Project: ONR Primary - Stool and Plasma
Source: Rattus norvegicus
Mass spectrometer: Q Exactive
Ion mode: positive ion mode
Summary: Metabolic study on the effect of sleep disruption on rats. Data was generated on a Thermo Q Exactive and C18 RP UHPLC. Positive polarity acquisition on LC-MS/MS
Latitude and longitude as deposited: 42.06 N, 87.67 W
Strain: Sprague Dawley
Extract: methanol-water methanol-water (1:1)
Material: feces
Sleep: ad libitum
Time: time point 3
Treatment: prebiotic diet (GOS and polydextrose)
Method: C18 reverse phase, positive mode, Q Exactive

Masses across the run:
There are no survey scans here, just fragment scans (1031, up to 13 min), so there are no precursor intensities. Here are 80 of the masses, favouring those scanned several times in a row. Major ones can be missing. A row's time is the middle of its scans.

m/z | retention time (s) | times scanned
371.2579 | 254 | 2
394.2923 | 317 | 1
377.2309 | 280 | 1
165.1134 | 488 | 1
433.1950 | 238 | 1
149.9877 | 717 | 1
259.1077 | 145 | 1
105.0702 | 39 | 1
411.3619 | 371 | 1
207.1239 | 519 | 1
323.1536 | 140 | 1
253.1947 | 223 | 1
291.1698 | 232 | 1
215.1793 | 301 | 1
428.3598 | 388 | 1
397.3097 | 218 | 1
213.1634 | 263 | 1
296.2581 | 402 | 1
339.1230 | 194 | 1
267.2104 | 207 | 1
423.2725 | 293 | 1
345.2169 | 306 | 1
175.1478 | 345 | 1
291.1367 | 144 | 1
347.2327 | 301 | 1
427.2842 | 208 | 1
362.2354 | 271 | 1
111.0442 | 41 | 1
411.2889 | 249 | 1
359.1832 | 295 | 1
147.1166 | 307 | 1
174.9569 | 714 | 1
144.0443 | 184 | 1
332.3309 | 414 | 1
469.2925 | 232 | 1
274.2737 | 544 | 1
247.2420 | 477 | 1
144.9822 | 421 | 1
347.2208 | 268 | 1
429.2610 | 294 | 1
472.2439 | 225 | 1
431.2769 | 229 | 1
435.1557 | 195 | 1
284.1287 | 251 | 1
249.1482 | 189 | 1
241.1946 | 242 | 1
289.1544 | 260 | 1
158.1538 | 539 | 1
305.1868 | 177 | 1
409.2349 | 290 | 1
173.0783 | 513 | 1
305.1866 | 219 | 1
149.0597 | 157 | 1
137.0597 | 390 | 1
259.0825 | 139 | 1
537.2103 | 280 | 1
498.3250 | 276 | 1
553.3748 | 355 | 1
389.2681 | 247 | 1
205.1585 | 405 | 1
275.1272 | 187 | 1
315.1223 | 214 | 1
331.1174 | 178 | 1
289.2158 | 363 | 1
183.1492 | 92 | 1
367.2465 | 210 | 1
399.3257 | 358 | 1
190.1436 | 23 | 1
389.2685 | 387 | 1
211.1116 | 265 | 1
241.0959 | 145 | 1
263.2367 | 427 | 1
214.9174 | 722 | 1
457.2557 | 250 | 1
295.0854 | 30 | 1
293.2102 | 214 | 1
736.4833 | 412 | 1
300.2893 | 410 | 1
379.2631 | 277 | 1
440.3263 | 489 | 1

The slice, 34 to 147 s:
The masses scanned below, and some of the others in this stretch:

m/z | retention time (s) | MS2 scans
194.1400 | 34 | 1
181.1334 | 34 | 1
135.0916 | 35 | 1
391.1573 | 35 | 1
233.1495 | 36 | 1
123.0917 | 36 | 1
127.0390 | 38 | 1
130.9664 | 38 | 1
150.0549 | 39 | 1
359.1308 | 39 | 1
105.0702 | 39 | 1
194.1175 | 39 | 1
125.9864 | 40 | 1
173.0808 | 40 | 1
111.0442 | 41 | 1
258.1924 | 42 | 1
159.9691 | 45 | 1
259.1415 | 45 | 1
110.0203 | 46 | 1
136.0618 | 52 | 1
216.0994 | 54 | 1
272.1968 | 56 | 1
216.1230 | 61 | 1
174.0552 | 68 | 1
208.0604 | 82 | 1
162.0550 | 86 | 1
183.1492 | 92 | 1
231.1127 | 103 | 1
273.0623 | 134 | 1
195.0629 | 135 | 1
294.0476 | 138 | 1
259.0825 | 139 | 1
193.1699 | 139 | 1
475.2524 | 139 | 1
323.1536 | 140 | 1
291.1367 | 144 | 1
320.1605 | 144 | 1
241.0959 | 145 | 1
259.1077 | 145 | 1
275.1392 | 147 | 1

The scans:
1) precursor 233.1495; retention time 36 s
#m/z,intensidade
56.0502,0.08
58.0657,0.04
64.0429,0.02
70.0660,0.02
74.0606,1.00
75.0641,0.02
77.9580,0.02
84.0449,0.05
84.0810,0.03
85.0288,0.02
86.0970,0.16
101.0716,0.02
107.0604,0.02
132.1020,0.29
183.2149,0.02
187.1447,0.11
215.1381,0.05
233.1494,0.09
C10H21N2O4+; most likely C10H20N2O4 as [M+H]+. No structure assigned.
Peaks:
- 233.1494: precursor
- 187.1447: C9H19N2O2+ (CH2O2 lost)
- 132.1020: C6H14NO2+ (C4H7NO2 lost)
- 86.0970: C5H12N+ (C5H9NO4 lost)
- 84.0449: C4H6NO+ (C6H15NO3 lost)
- 74.0606: C3H8NO+ (C7H13NO3 lost)
- 58.0657: C3H8N+ (C7H13NO4 lost)
- 56.0502: C3H6N+ (C7H15NO4 lost)

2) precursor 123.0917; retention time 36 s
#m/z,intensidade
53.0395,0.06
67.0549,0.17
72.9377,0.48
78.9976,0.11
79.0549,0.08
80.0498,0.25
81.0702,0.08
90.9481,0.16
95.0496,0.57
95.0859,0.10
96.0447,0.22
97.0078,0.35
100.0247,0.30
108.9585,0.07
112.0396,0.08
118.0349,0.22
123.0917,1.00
Ion formula probably C7H11N2+. Possibly formed in the source.

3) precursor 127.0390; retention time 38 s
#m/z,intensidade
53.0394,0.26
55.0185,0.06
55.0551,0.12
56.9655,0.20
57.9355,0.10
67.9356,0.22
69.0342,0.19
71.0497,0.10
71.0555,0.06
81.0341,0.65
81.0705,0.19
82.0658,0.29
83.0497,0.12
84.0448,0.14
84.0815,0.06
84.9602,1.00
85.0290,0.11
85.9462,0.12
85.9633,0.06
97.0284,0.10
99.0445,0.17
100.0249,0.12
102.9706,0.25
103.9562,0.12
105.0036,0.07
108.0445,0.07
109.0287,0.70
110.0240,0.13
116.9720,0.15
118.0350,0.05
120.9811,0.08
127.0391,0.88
Composition C6H7O3+; not identified further.

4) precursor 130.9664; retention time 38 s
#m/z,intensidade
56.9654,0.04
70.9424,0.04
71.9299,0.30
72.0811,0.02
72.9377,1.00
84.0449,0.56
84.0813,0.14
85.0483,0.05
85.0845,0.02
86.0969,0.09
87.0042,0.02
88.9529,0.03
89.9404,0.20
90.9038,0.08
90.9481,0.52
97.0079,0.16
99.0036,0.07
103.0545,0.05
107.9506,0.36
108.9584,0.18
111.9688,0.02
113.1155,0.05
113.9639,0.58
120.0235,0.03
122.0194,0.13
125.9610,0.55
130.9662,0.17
Reads as inorganic or metal-containing ion.

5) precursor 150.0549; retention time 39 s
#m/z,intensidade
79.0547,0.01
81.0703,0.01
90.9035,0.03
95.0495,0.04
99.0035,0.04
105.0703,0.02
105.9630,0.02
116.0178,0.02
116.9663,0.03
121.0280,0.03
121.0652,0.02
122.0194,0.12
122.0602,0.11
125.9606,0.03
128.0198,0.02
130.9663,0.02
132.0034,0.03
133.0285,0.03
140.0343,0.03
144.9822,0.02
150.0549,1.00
Composition C8H8NO2+; not identified further. This scan alone may not settle the call.

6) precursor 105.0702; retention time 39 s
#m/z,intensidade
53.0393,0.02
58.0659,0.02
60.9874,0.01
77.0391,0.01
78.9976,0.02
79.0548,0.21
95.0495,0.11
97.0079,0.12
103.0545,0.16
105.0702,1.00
Composition C8H9+; not identified further.

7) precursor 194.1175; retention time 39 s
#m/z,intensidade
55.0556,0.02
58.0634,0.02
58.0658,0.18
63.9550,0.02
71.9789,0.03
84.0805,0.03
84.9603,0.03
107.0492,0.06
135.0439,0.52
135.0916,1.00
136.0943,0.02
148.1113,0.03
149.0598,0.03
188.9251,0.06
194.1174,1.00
Ion formula probably C11H16NO2+.

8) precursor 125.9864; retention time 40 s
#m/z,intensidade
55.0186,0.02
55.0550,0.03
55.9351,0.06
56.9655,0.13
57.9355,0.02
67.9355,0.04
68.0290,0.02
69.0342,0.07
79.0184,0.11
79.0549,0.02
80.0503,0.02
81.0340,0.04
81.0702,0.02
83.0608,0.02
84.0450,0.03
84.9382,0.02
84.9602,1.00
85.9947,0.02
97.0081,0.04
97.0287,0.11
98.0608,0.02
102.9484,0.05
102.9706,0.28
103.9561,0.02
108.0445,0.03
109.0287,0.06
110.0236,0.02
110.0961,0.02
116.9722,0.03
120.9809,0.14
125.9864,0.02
Probably not a sample metabolite as such: calcium adduct ion, CaC3H4NO2+.

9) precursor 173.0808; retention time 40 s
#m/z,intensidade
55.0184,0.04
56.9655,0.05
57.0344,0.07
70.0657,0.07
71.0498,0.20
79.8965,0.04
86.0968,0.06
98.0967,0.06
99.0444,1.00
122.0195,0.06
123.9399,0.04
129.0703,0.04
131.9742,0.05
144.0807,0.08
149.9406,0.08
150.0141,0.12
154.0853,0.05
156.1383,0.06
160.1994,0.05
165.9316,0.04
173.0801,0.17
Ion formula probably C8H13O4+. Another ion of the same compound would help confirm this.
Peaks:
- 173.0801: precursor
- 99.0444: C5H7O2+ (C3H6O2 lost)
- 71.0498: C4H7O+ (C4H6O3 lost)
- 57.0344: C3H5O+ (C5H8O3 lost)

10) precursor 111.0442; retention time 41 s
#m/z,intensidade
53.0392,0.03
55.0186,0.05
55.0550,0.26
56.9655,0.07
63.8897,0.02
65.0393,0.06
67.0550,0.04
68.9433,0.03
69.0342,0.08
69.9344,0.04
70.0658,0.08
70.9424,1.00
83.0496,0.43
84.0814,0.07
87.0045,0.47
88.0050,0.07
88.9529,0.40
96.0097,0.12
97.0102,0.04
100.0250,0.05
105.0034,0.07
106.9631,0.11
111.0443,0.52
Composition C6H7O2+; not identified further. Some main peaks are unassigned, so the spectrum may be mixed.

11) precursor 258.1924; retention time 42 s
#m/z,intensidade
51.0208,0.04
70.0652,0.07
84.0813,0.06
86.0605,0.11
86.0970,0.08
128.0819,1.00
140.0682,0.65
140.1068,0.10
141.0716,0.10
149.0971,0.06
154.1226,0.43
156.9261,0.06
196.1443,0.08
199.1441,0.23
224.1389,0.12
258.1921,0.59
C11H24N5O2+; most likely C11H23N5O2 as [M+H]+. No structure assigned. Likely class: Carboxylic acids and derivatives.
Chance of each structure for C11H23N5O2 [M+H]+:
- 12% CC(C)CC(NC(=O)CCCN=C(N)N)C(N)=O (in silico)
- 5% CCC(C)C(NC(=O)CCCN=C(N)N)C(N)=O (in silico)
- 83% something else
Peaks:
- 258.1921: precursor
- 199.1441: C10H19N2O2+ (CH5N3 lost)
- 196.1443: C10H18N3O+ (CH6N2O lost)
- 154.1226: C9H16NO+ (C2H8N4O lost)
- 140.1068: C8H14NO+ (C3H10N4O lost)
- 128.0819: C5H10N3O+ (C6H14N2O lost)
- 86.0970: C5H12N+ (C6H12N4O2 lost)
- 86.0605: C4H8NO+ (C7H16N4O lost)
- 84.0813: C5H10N+ (C6H14N4O2 lost)
- 70.0652: C4H8N+ (C7H16N4O2 lost)

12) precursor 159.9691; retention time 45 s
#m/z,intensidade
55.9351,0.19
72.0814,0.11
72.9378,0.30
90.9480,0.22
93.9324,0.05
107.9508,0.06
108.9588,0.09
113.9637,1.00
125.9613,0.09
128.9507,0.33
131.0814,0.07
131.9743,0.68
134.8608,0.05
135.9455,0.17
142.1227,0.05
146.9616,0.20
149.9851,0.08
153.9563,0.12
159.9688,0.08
Reads as inorganic or metal-containing ion.

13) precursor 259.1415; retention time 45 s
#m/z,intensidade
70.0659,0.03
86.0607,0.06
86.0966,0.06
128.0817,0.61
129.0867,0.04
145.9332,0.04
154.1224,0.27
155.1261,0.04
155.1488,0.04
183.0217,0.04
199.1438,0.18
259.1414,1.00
Composition C13H20N2NaO2+; not identified further. Another ion of the same compound would help confirm this.

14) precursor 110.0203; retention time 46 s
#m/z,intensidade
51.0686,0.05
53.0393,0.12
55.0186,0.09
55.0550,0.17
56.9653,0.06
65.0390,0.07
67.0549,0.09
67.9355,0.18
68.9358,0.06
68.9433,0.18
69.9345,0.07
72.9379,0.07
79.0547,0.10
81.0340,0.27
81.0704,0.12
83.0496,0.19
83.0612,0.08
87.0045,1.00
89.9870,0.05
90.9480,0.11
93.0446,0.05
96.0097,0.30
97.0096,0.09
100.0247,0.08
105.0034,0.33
Reads as inorganic or metal-containing ion. This scan alone may not settle the call.

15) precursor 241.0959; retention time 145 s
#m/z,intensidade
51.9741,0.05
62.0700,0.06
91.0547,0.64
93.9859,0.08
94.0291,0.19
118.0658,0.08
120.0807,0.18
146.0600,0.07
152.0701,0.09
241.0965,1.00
Ion formula probably C14H13N2O2+. Another ion of the same compound would help confirm this.
Peaks:
- 241.0965: precursor
- 152.0701: C8H10NO2+ (C6H3N lost)
- 146.0600: C9H8NO+ (C5H5NO lost)
- 120.0807: C8H10N+ (C6H3NO2 lost)
- 118.0658: C8H8N+ (C6H5NO2 lost)
- 94.0291: C5H4NO+ (C9H9NO lost)
- 91.0547: C7H7+ (C7H6N2O2 lost)

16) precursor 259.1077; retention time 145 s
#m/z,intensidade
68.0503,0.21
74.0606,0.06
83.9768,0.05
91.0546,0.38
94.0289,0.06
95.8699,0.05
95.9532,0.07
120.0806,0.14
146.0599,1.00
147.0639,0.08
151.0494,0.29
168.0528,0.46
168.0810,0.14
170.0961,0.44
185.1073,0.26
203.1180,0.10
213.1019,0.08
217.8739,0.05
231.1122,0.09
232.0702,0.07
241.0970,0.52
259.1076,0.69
C14H15N2O3+; most likely C14H14N2O3 as [M+H]+. No structure assigned.
Peaks:
- 259.1076: precursor
- 241.0970: C14H13N2O2+ (H2O lost)
- 231.1122: C13H15N2O2+ (CO lost)
- 213.1019: C13H13N2O+ (CH2O2 lost)
- 203.1180: C12H15N2O+ (C2O2 lost)
- 185.1073: C12H13N2+ (C2H2O3 lost)
- 170.0961: C12H12N+ (C2H3NO3 lost)
- 168.0810: C12H10N+ (C2H5NO3 lost)
- 168.0528: C7H8N2O3+•
- 151.0494: C7H7N2O2+ (C7H8O lost)
- 146.0599: C9H8NO+ (C5H7NO2 lost)
- 120.0806: C8H10N+ (C6H5NO3 lost)
- 94.0289: C5H4NO+ (C9H11NO2 lost)
- 91.0546: C7H7+ (C7H8N2O3 lost)
- 74.0606: C3H8NO+ (C11H7NO2 lost)
- 68.0503: C4H6N+ (C10H9NO3 lost)

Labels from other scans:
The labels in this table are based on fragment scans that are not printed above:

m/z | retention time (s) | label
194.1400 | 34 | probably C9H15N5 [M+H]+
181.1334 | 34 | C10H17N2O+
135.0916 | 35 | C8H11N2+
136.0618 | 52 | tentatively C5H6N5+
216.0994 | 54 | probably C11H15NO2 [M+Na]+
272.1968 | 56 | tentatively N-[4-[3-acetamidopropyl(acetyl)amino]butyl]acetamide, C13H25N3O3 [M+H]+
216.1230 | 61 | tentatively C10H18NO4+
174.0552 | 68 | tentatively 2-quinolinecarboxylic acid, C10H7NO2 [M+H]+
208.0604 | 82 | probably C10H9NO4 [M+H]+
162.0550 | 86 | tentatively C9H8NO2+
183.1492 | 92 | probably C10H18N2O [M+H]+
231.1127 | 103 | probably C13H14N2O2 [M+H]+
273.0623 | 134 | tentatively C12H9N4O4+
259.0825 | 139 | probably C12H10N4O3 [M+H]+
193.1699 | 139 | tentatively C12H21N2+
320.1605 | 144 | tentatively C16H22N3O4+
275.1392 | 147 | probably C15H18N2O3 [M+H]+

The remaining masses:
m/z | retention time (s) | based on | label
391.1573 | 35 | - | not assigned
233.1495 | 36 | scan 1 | probably C10H20N2O4 [M+H]+
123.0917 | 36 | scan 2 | tentatively C7H11N2+
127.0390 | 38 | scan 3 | probably C6H7O3+
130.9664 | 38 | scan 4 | probably an inorganic or metal-containing ion
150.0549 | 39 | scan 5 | probably C8H8NO2+
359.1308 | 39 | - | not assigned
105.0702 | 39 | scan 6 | probably C8H9+
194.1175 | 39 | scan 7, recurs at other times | tentatively C11H16NO2+ (perhaps background, or a peak's tail)
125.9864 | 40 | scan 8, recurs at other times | probably a calcium adduct ion (perhaps background, or a peak's tail)
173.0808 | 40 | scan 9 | tentatively C8H13O4+
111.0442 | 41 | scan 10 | probably C6H7O2+ (the spectrum may be mixed)
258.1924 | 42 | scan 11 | probably C11H23N5O2 [M+H]+
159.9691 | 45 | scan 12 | probably an inorganic or metal-containing ion
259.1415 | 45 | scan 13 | probably C13H20N2NaO2+
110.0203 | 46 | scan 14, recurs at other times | probably an inorganic or metal-containing ion (perhaps background, or a peak's tail)
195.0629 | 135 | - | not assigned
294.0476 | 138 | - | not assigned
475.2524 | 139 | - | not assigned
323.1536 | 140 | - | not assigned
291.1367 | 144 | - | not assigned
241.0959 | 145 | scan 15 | tentatively C14H13N2O2+
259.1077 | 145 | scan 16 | probably C14H14N2O3 [M+H]+